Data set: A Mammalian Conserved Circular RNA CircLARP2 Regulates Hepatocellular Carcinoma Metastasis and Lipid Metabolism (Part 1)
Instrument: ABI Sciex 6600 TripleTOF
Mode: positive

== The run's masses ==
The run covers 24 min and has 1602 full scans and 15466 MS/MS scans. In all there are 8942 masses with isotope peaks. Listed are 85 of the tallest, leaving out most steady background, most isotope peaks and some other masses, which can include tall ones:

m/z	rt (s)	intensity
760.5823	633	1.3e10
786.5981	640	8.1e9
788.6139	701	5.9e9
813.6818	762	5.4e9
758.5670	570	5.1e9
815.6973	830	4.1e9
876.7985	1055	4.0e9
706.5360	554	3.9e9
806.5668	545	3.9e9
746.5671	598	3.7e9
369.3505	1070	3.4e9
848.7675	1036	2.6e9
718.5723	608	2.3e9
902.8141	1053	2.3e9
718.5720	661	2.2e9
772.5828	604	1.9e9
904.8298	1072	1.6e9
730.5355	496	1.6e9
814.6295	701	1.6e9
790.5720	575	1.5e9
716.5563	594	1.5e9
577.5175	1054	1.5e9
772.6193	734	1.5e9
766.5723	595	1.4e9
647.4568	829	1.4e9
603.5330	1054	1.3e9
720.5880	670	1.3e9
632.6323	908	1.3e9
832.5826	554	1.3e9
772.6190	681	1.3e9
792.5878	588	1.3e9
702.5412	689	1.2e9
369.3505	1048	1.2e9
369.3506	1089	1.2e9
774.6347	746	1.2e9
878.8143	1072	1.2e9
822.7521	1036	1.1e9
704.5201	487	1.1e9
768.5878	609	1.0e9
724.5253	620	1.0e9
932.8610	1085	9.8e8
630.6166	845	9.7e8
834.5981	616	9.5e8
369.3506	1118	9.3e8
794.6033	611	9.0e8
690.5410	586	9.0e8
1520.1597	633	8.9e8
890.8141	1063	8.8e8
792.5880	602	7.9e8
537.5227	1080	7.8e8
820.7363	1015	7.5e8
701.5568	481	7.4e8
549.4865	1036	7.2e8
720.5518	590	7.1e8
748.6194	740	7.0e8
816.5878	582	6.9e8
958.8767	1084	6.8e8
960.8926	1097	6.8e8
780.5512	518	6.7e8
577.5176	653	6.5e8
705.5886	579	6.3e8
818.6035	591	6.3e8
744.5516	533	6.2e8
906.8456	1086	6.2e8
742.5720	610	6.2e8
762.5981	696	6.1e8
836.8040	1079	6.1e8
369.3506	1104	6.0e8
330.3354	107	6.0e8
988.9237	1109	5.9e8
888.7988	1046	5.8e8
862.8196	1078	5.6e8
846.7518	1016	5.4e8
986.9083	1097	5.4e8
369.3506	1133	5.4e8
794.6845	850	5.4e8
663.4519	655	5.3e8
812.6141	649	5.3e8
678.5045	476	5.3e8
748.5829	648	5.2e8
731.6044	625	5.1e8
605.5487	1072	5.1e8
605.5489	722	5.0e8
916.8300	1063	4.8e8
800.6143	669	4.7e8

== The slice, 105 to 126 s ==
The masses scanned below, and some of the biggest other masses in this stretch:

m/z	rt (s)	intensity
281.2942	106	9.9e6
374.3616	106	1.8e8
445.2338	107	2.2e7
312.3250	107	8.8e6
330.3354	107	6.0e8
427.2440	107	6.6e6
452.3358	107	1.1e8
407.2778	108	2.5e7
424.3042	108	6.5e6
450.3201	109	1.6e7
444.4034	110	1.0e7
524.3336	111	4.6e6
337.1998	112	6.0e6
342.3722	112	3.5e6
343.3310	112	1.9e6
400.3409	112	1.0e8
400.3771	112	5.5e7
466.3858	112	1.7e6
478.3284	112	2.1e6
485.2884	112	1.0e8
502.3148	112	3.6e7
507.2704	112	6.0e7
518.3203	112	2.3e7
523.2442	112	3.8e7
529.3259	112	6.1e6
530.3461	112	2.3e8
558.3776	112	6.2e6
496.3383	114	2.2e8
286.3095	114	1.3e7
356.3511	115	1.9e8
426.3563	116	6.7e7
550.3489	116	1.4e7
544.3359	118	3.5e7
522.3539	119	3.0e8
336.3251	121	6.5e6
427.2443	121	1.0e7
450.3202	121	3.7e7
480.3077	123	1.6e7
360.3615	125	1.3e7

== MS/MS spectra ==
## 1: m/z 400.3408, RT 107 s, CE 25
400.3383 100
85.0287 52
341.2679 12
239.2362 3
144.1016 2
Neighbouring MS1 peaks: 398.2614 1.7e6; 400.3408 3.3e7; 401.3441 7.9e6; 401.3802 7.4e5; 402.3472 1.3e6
Assigned ions: 341.2679 C20H37O4+, 239.2362 C16H31O+, 85.0287 C4H5O2+. Level 3: CAR 16:0 | C23H45NO4 | [M+H]+.

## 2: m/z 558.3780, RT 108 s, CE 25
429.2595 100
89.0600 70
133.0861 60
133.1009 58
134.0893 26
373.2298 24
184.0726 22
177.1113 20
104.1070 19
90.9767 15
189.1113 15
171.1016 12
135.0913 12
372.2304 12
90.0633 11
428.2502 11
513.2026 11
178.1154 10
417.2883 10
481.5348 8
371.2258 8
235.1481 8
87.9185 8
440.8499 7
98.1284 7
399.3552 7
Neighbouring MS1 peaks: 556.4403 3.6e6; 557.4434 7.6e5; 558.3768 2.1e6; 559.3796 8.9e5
Composition C33H52NO6+; not identified further. This scan alone may not settle the call.

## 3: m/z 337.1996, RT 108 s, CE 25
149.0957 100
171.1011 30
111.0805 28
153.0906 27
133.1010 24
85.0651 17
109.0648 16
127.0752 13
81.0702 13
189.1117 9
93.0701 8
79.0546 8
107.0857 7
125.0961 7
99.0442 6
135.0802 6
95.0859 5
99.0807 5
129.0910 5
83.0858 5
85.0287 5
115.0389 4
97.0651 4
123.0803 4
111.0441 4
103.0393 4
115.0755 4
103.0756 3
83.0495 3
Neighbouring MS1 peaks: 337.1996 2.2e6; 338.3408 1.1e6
Fragment formulas: 171.1011 C9H15O3+, 153.0906 C9H13O2+, 149.0957 C10H13O+, 133.1010 C10H13+, 111.0805 C7H11O+, 85.0651 C5H9O+. Composition C19H29O5+; not identified further. May be an in-source fragment.

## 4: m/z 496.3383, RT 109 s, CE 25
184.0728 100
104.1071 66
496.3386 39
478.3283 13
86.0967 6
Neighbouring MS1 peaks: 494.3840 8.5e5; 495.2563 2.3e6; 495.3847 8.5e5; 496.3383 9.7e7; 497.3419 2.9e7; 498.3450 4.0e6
Assigned product ions: 478.3283 C24H49NO6P+, 184.0728 C5H15NO4P+, 104.1071 C5H14NO+, 86.0967 C5H12N+. Lipid: LPC 16:0 (C24H50NO7P, [M+H]+).

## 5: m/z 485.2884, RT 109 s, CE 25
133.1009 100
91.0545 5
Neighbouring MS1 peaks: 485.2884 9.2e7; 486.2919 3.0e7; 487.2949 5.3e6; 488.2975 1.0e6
Assigned ions: 133.1009 C10H13+, 91.0545 C7H7+. Level 3: C29H40O6 | [M+H]+ | CCCc1ccc(C2OC(C(O)CO)C3OC(c4ccc(CCC)cc4)OC(CCC)C3O2)cc1 or isomer

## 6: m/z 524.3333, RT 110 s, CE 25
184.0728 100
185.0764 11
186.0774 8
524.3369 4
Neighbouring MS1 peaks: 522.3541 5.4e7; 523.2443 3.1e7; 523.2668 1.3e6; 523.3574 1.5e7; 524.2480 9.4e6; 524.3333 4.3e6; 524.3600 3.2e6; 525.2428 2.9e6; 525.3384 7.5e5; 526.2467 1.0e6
C25H51NO8P+; most likely C25H50NO8P as [M+H]+. No structure assigned.

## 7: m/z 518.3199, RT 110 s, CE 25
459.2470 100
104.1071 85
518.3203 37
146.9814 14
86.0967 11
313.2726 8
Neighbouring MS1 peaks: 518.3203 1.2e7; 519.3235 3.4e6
Elutes with scan 4, and the two masses fit one molecule, C24H50NO7P, as [M+H]+ there and [M+Na]+ here. Peaks explained: 459.2470 C21H41NaO7P+, 146.9814 C2H5NaO4P+, 104.1071 C5H14NO+, 86.0967 C5H12N+. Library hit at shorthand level: LPC 16:0 | C24H50NO7P | [M+Na]+.

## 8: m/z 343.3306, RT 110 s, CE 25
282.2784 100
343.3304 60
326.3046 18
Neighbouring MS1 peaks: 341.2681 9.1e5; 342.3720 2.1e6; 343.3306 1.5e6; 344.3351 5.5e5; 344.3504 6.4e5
Fragments: 326.3046 C20H40NO2+, 282.2784 C18H36NO+. C20H43N2O2+; most likely C20H42N2O2 as [M+H]+. No structure assigned.
Candidates for C20H42N2O2 [M+H]+, with the chance of each:
  N-[2-(2-hydroxyethylamino)ethyl]hexadecanamide, CCCCCCCCCCCCCCCC(=O)NCCNCCO 0.16
  CCCCCCCCCCCCCCCC(=O)N(CCN)CCO (in silico) 0.06
  something else 0.78

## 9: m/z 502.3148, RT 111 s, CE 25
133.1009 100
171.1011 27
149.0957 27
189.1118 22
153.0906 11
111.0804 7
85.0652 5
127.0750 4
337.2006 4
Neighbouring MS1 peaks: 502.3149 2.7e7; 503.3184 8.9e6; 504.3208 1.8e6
Elutes with scan 5, and together they fit one molecule, C29H40O6, as [M+H]+ there and [M+NH4]+ here. Peaks explained: 189.1118 C9H17O4+, 171.1011 C9H15O3+, 153.0906 C9H13O2+, 149.0957 C10H13O+, 133.1009 C10H13+, 85.0652 C5H9O+. Level 3: C29H40O6 | [M+NH4]+ | c1cc(C2OC(CCC)C3OC(c4ccc(CCC)cc4)OC(C(O)CO)C3O2)ccc1CCC or isomer

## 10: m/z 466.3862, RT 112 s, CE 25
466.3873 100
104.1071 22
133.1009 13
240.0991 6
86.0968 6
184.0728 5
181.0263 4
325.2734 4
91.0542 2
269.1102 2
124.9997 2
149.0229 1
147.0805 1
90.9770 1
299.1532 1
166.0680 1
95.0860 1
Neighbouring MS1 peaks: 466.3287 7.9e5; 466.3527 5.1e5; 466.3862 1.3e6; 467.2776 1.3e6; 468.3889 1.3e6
Composition C26H53NNaO4+; not identified further. This ion alone may not settle the call.

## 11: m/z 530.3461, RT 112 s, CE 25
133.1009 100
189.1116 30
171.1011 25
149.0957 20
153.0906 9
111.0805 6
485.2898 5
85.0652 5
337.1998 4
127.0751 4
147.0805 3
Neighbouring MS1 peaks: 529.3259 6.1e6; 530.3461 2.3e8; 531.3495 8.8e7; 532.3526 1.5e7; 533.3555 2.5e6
Fragments: 189.1116 C9H17O4+, 171.1011 C9H15O3+, 133.1009 C10H13+. Composition C31H48NO6+; not identified further. Class: Benzene and substituted derivatives.

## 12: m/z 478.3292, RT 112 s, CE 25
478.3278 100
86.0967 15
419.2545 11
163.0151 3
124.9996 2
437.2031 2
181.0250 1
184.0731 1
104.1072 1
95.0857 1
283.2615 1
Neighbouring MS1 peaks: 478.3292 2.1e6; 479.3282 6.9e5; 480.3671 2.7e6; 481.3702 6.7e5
Appears at about the same time as scan 4, whose fragments include this mass, so it may be a piece formed before the scan. Going by this scan only: Assigned ions: 419.2545 C21H40O6P+, 86.0967 C5H12N+. Lipid LPC 16:0 (C24H50NO7P, [M+H-H2O]+); chains and positions are not fixed.

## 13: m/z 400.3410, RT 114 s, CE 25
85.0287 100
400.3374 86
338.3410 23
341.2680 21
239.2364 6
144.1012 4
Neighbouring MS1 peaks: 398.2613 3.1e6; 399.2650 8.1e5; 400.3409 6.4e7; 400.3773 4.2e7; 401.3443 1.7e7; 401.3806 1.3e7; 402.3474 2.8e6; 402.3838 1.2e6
Fragments: 341.2680 C20H37O4+, 338.3410 C22H44NO+, 85.0287 C4H5O2+. Fragments are those of a acylcarnitine. Mass fits CAR 16:0, C23H45NO4, as [M+H]+.

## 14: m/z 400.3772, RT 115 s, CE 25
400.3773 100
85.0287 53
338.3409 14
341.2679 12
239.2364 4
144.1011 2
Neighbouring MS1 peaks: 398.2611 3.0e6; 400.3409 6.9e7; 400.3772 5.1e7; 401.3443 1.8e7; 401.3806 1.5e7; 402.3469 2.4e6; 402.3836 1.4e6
Assigned ions: 338.3409 C22H44NO+, 239.2364 C16H31O+, 85.0287 C4H5O2+. Composition C24H50NO3+; not identified further.
Candidates for C24H49NO3 [M+H]+, with the chance of each:
  CCCCCCCCC=CCCCCCCCCN(CCO)CCOCCO 0.20
  N,N-bis(2-hydroxyethyl)icosanamide, CCCCCCCCCCCCCCCCCCCC(=O)N(CCO)CCO 0.05
  something else 0.75

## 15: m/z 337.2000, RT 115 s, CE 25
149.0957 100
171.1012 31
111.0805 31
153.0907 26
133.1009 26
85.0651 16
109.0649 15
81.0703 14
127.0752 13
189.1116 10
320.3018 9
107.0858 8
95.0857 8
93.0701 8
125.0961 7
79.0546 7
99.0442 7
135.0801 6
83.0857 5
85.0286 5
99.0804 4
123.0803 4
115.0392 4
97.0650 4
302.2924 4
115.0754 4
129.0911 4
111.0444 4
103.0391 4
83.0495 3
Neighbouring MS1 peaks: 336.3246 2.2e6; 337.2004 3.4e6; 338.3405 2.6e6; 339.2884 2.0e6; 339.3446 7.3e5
Assigned product ions: 171.1012 C9H15O3+, 153.0907 C9H13O2+, 149.0957 C10H13O+, 133.1009 C10H13+, 111.0805 C7H11O+, 85.0651 C5H9O+. Composition C19H29O5+; not identified further. May be an in-source fragment.

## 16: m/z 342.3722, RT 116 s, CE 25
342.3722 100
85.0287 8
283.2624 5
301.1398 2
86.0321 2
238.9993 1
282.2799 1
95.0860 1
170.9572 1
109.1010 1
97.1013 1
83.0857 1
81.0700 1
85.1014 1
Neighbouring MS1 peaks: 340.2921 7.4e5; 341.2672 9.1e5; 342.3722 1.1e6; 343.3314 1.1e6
Best ion formula, uncertain: C22H48NO+. This scan alone may not settle the call.

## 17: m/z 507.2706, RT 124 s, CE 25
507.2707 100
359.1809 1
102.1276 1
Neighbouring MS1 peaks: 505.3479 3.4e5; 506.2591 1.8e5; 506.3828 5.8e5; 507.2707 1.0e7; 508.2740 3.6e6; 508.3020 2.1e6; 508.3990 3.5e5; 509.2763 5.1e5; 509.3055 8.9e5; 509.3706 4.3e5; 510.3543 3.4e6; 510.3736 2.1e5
This mass peaks at the same time as that of scan 5, and together they fit one molecule, C29H40O6, as [M+H]+ there and [M+Na]+ here. So this ion is probably C29H40NaO6+.

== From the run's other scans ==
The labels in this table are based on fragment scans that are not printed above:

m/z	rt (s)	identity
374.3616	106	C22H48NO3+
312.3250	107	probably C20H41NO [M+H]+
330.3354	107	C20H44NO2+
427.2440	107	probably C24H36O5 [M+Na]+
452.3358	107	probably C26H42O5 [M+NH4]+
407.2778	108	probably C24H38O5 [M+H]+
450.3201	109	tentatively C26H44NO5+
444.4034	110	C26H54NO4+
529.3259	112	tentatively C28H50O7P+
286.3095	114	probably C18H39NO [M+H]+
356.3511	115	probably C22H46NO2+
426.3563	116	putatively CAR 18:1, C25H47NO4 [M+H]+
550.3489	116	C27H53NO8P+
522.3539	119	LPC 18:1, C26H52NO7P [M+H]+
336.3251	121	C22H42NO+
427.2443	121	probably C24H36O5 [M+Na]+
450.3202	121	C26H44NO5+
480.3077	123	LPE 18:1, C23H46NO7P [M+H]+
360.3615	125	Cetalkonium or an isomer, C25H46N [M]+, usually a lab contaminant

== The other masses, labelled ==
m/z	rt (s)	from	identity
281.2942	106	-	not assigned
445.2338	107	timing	probably [M+K]+ of the molecule that gives 407.2778 (C24H38O5)
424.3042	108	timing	probably [M+NH4]+ of the molecule that gives 407.2778 (C24H38O5)
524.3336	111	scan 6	probably C25H50NO8P [M+H]+
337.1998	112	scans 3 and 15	C19H29O5+
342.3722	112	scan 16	tentatively C22H48NO+
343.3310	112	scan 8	probably C20H42N2O2 [M+H]+
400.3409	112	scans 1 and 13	CAR 16:0, C23H45NO4 [M+H]+
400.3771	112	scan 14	C24H50NO3+
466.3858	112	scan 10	probably C26H53NNaO4+
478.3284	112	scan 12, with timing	LPC 16:0, C24H50NO7P [M+H-H2O]+, though it may just be an in-source fragment of the molecule that gives 496.3383 (LPC 16:0)
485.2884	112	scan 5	tentatively CCCc1ccc(C2OC(C(O)CO)C3OC(c4ccc(CCC)cc4)OC(CCC)C3O2)cc1 or an isomer, C29H40O6 [M+H]+
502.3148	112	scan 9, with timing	probably [M+NH4]+ of the molecule that gives 485.2884 (C29H40O6)
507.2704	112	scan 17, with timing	probably [M+Na]+ of the molecule that gives 485.2884 (C29H40O6)
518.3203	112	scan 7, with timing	probably [M+Na]+ of the molecule that gives 496.3383 (LPC 16:0)
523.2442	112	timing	probably [M+K]+ of the molecule that gives 485.2884 (C29H40O6)
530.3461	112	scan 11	C31H48NO6+
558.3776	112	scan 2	probably C33H52NO6+
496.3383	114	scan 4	LPC 16:0, C24H50NO7P [M+H]+
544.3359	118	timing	probably [M+Na]+ of the molecule that gives 522.3539 (LPC 18:1)

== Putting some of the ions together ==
- At 108 s, 3 masses probably come from one molecule, C24H38O5: 407.2778 [M+H]+, 424.3042 [M+NH4]+ and 445.2338 [M+K]+.
- At 112 s, 4 masses probably come from one molecule, tentatively CCCc1ccc(C2OC(C(O)CO)C3OC(c4ccc(CCC)cc4)OC(CCC)C3O2)cc1 or an isomer (C29H40O6): 485.2884 [M+H]+, 507.2704 [M+Na]+, 502.3148 [M+NH4]+ and 523.2442 [M+K]+.
- At 114 s, 2 masses probably come from one molecule, LPC 16:0 (C24H50NO7P): 496.3383 [M+H]+ and 518.3203 [M+Na]+.
- At 119 s, 2 masses probably come from one molecule, LPC 18:1 (C26H52NO7P): 522.3539 [M+H]+ and 544.3359 [M+Na]+.